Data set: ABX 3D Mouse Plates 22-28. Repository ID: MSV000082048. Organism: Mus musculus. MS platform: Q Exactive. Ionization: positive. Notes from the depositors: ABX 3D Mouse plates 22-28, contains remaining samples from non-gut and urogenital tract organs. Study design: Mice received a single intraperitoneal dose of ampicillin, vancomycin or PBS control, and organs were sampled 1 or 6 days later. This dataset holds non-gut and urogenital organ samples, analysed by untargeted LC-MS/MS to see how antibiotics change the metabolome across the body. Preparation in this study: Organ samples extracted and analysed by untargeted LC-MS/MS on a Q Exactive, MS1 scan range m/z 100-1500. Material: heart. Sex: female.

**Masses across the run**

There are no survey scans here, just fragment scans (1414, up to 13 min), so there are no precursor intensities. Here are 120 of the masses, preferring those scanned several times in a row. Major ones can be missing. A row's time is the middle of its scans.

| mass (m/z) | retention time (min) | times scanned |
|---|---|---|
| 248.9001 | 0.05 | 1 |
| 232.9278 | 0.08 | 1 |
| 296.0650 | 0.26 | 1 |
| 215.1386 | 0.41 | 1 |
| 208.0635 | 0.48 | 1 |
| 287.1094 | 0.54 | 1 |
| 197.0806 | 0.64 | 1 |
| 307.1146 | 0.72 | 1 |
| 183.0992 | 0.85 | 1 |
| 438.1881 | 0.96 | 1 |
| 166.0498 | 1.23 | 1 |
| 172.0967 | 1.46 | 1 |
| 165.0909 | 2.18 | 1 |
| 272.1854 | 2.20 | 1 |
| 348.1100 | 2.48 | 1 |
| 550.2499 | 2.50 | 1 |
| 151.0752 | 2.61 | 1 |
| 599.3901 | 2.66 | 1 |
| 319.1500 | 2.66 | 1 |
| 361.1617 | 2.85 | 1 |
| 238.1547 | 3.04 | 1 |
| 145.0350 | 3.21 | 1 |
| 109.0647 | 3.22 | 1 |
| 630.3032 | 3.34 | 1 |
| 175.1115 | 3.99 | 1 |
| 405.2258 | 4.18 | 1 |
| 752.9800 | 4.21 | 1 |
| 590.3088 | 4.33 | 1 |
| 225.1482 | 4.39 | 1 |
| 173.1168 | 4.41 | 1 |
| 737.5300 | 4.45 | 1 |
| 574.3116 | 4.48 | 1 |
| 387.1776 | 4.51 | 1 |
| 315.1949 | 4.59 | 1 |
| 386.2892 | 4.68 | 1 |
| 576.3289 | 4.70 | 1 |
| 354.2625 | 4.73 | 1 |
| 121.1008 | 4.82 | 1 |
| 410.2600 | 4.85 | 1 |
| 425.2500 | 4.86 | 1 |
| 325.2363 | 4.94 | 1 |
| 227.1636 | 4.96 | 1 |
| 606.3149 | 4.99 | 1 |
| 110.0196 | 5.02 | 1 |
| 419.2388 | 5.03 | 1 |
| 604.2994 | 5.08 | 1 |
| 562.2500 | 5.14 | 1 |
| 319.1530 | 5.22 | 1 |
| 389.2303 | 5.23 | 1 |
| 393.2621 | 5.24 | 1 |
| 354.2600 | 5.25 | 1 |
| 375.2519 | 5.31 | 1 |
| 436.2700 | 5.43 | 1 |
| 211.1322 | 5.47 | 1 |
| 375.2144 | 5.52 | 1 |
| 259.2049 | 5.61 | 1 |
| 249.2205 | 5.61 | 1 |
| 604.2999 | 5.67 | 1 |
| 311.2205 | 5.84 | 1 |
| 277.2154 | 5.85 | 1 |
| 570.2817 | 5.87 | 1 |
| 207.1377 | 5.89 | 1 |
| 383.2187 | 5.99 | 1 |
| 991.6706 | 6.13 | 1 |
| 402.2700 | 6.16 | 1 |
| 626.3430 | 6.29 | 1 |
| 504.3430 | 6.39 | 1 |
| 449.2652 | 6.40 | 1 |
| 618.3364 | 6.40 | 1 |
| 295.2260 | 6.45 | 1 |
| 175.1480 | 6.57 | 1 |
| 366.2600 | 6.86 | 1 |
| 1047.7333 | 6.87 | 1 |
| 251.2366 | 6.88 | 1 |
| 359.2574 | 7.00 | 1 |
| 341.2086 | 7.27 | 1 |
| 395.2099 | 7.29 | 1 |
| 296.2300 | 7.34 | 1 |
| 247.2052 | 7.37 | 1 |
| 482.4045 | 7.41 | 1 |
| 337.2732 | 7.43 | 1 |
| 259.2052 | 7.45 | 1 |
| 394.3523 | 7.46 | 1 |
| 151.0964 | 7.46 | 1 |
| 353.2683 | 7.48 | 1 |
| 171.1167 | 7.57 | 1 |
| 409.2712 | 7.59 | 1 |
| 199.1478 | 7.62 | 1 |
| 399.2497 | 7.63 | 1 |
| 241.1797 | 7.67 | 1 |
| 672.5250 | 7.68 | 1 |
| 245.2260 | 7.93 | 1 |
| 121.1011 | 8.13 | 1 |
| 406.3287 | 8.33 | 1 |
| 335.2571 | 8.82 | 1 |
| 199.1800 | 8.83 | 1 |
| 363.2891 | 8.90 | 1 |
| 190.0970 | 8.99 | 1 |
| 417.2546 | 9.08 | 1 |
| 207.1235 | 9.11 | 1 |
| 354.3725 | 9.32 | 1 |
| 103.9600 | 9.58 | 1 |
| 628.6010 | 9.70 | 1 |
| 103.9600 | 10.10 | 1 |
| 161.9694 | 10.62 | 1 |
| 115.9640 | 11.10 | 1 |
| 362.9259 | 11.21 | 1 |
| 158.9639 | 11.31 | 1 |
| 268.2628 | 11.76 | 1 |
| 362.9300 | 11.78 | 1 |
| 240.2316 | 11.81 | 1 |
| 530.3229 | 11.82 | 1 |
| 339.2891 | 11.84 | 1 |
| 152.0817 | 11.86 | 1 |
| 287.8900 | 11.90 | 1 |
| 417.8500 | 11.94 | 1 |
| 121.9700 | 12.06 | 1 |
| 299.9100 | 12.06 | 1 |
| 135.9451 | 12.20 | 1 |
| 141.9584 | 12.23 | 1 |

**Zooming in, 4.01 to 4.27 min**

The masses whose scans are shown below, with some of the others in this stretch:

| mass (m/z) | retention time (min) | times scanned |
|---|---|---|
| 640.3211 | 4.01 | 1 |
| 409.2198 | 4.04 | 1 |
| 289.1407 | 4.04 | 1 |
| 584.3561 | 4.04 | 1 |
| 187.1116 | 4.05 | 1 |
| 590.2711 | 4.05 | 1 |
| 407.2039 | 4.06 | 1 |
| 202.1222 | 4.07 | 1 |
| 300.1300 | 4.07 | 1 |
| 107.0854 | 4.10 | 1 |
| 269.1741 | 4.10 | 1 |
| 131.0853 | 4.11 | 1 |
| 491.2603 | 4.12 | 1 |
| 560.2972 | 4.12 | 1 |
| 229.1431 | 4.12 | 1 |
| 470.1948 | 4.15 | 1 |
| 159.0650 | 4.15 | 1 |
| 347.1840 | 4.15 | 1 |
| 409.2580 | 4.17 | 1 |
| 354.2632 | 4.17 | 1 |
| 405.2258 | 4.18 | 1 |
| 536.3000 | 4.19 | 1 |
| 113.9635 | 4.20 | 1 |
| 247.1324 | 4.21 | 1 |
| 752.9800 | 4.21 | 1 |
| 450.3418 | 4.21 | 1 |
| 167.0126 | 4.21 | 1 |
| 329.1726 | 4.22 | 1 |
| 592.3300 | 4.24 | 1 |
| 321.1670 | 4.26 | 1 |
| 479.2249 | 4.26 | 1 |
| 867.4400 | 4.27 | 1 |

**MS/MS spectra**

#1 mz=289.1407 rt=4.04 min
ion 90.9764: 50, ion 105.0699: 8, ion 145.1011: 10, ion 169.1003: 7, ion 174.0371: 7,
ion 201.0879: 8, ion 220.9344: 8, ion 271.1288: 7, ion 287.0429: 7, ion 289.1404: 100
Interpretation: Ion formula probably C15H22NaO4+. A better scan would help confirm this.

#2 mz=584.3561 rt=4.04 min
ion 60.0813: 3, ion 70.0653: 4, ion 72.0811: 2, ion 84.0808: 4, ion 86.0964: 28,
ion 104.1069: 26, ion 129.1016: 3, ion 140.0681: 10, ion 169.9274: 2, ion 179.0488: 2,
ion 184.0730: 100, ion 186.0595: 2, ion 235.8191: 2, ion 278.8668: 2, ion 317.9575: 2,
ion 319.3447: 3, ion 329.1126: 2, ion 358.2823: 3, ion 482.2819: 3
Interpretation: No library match. No confident formula. By mass alone: 104.1069 C5H14NO+, 86.0964 C5H12N+. Possible markers: 104.1069 (choline).

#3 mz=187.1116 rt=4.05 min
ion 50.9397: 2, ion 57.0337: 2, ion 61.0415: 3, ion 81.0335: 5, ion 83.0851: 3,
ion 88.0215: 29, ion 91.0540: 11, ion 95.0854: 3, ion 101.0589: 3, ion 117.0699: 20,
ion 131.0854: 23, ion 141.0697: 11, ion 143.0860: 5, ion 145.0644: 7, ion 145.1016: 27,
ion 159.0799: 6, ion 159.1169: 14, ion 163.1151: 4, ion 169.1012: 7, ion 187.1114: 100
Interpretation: The ion is C13H15O+. Estimated probability 0.99.

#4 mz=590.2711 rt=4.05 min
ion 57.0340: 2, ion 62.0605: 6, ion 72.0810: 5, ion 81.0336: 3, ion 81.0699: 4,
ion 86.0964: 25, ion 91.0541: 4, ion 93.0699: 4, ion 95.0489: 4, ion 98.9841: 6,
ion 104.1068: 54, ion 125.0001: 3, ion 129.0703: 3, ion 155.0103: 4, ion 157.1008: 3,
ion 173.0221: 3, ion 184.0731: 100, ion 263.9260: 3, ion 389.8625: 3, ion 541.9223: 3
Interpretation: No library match. Ranked ion formulas (unconfirmed): C27H45NO11P+ 0.28; C32H41NNaO8+ 0.08. By mass alone: 104.1068 C5H14NO+, 86.0964 C5H12N+, 62.0605 C2H8NO+. Possible markers: 104.1068 (choline).

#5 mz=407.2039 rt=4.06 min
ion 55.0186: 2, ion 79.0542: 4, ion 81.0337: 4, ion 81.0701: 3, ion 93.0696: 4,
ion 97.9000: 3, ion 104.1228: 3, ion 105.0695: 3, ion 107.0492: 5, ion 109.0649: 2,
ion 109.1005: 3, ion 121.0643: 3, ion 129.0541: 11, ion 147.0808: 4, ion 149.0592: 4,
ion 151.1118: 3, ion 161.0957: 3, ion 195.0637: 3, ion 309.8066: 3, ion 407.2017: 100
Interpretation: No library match. No confident formula. By mass alone: 107.0492 C7H7O+, 93.0696 C7H9+, 81.0701 C6H9+, 81.0337 C5H5O+, 79.0542 C6H7+.

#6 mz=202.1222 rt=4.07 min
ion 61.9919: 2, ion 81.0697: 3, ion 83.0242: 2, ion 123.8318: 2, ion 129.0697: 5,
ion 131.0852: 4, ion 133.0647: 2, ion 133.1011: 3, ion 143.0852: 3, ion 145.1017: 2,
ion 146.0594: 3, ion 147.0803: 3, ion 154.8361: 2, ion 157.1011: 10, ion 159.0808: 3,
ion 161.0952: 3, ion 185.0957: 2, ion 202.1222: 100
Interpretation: The ion is C13H16NO+. Estimated probability 0.95.

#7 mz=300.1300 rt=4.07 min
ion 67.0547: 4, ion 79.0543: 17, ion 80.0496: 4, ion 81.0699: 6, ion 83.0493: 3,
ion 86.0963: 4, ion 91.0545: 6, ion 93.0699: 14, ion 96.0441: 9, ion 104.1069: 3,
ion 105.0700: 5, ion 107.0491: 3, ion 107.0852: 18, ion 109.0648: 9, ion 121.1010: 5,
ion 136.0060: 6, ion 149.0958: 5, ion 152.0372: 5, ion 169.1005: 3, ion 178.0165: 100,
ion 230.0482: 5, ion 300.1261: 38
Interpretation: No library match. No confident formula. By mass alone: 109.0648 C7H9O+, 107.0852 C8H11+, 96.0441 C5H6NO+, 93.0699 C7H9+, 79.0543 C6H7+.

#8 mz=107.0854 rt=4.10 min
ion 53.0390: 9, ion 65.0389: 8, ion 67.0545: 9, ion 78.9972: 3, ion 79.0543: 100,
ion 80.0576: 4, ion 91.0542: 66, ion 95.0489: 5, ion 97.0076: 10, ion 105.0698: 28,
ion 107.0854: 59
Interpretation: The ion is C8H11+. Estimated probability 1.00.

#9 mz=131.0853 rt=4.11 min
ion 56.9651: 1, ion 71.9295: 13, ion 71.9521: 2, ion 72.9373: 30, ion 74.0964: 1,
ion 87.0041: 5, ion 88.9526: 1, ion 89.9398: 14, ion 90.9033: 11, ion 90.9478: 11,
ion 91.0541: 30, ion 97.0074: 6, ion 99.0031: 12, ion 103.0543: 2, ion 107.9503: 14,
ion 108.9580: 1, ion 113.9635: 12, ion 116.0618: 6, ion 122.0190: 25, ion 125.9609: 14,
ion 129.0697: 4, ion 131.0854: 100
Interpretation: Ion formula probably C10H11+. Some main peaks are unassigned, so the spectrum may be mixed.

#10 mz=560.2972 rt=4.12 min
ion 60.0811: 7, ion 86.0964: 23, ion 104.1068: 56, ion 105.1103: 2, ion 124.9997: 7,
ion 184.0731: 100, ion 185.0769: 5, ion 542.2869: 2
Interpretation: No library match. Ranked ion formulas (unconfirmed): C27H47NO9P+ 0.86. Top candidate: [M+H]+ of C27H46NO9P. By mass alone: 104.1068 C5H14NO+, 86.0964 C5H12N+, 60.0811 C3H10N+. Possible markers: 104.1068 (choline).

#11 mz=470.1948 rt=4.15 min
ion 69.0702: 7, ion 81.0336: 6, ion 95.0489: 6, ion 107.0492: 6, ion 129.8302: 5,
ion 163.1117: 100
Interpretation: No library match. Ranked ion formulas (unconfirmed): C29H28NO5+ 0.66. Top candidate: [M+H]+ of C29H27NO5. By mass alone: 163.1117 C11H15O+, 107.0492 C7H7O+, 95.0489 C6H7O+, 81.0336 C5H5O+, 69.0702 C5H9+.

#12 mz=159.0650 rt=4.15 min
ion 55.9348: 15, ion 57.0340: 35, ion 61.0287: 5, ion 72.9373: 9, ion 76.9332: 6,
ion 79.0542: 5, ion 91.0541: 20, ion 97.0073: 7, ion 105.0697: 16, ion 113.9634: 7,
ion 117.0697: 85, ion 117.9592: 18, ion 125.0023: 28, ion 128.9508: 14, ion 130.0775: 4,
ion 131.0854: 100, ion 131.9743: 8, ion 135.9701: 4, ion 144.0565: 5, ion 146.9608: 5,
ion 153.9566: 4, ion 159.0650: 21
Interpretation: Ion formula probably C7H11O4+. A better scan would help confirm this.

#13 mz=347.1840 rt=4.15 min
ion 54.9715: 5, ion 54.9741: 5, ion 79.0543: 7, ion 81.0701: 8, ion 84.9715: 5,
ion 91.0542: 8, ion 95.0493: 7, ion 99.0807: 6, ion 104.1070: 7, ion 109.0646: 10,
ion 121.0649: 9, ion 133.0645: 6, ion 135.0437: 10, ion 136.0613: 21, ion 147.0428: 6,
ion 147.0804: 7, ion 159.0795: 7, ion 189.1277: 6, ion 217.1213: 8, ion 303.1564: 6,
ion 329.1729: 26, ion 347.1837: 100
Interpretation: Ion formula probably C20H27O5+. Estimated probability 0.83.

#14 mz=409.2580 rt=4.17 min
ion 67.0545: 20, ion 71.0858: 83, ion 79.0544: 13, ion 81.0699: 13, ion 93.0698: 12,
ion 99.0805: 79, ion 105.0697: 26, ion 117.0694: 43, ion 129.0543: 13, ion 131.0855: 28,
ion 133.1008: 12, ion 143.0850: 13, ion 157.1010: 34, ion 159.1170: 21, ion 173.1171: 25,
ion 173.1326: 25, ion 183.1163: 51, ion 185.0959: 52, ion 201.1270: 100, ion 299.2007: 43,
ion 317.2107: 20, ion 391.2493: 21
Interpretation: The ion is C23H37O6+. Estimated probability 1.00.

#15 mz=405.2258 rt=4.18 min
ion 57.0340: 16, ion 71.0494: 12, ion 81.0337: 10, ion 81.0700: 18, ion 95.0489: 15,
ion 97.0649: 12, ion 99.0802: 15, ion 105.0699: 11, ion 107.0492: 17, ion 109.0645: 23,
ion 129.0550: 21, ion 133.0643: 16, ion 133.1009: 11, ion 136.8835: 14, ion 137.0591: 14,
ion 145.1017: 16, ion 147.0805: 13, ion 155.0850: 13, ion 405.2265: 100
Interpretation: Ion formula probably C23H33O6+. A better scan would help confirm this. Estimated probability 0.68.
Ranked candidates for C23H32O6 [M+H]+: O=C1CCC(C2CCC(C3CCC(C(O)CCCOCc4ccccc4)O3)O2)O1 (10%); none of these (90%)

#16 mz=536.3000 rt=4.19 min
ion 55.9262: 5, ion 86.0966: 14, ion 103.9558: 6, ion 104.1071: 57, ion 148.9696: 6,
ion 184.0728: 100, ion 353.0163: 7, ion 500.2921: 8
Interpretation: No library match. No confident formula. By mass alone: 104.1071 C5H14NO+, 86.0966 C5H12N+. Possible markers: 104.1071 (choline).

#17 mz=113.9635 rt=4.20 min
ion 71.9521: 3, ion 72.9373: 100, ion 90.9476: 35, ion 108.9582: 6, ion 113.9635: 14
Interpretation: Reads as iron adduct ion (FeC2H4NO+). Estimated probability 0.97.

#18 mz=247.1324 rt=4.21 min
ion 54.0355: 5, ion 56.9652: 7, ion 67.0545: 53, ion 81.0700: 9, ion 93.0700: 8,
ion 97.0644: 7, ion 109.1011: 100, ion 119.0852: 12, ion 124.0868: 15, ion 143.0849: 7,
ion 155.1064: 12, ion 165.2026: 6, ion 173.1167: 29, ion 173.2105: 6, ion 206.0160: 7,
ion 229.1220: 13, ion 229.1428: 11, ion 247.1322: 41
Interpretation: The ion is C15H19O3+. Estimated probability 0.99.

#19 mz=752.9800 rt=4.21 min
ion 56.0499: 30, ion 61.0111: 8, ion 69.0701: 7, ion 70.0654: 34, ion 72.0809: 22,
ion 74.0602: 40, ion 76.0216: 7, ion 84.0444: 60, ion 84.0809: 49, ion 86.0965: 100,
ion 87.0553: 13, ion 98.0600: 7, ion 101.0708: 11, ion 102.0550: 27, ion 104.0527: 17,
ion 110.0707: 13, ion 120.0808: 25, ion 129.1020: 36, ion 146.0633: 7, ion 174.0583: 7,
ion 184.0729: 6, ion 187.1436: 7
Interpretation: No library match. No confident formula. By mass alone: 129.1020 C6H13N2O+, 86.0965 C5H12N+, 84.0809 C5H10N+, 84.0444 C4H6NO+, 74.0602 C3H8NO+. Possible markers: 84.0809 (lysine or pipecolate immonium), 84.0444 (glutamate or glutamine fragment).

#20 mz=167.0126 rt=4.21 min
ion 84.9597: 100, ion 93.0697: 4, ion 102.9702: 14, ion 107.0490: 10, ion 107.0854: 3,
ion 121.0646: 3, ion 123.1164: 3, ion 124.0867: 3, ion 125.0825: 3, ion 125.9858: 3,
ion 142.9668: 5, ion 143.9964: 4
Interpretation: Reads as calcium adduct ion (CaC5H7N2O2+). Estimated probability 0.86.

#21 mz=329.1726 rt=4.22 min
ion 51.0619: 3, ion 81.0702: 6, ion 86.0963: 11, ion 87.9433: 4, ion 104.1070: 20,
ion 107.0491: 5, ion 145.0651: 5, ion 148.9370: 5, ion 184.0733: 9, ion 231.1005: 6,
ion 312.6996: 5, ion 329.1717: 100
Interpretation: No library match. No confident formula. By mass alone: 107.0491 C7H7O+, 104.1070 C5H14NO+, 86.0963 C5H12N+, 81.0702 C6H9+. Possible markers: 104.1070 (choline).

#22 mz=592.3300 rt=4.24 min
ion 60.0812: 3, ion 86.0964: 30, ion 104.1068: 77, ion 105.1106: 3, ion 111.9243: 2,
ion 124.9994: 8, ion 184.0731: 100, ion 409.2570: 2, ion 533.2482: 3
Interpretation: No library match. No confident formula. By mass alone: 104.1068 C5H14NO+, 86.0964 C5H12N+. Possible markers: 104.1068 (choline).

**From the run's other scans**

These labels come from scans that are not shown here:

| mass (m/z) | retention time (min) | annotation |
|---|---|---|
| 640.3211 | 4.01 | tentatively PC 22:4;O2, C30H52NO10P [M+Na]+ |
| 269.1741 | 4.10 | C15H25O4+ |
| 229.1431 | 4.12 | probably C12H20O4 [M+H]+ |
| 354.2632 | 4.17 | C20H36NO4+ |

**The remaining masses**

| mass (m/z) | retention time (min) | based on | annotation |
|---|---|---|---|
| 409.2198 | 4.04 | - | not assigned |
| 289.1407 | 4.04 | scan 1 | tentatively C15H22NaO4+ |
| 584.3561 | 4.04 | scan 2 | not assigned |
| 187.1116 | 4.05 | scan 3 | C13H15O+ |
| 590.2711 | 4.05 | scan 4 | not assigned |
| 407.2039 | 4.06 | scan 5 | not assigned |
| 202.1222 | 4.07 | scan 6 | C13H16NO+ |
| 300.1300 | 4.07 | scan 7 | not assigned |
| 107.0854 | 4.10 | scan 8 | C8H11+ |
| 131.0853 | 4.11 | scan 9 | tentatively C10H11+ (the spectrum may be mixed) |
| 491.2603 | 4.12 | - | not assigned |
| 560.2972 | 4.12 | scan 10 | not assigned |
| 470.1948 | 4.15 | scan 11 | not assigned |
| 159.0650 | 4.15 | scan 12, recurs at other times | tentatively C7H11O4+ (perhaps background, or a peak's tail) |
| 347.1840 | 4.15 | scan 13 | tentatively C20H27O5+ |
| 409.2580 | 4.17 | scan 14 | C23H37O6+ |
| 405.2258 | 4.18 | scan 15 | tentatively C23H33O6+ |
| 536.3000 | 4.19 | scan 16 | not assigned |
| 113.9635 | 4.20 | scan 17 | probably an iron adduct ion |
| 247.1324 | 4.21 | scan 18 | C15H19O3+ |
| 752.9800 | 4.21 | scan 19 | not assigned |
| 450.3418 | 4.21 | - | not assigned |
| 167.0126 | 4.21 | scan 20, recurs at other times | probably a calcium adduct ion (perhaps background, or a peak's tail) |
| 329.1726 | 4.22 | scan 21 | not assigned |
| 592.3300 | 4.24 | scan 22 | not assigned |
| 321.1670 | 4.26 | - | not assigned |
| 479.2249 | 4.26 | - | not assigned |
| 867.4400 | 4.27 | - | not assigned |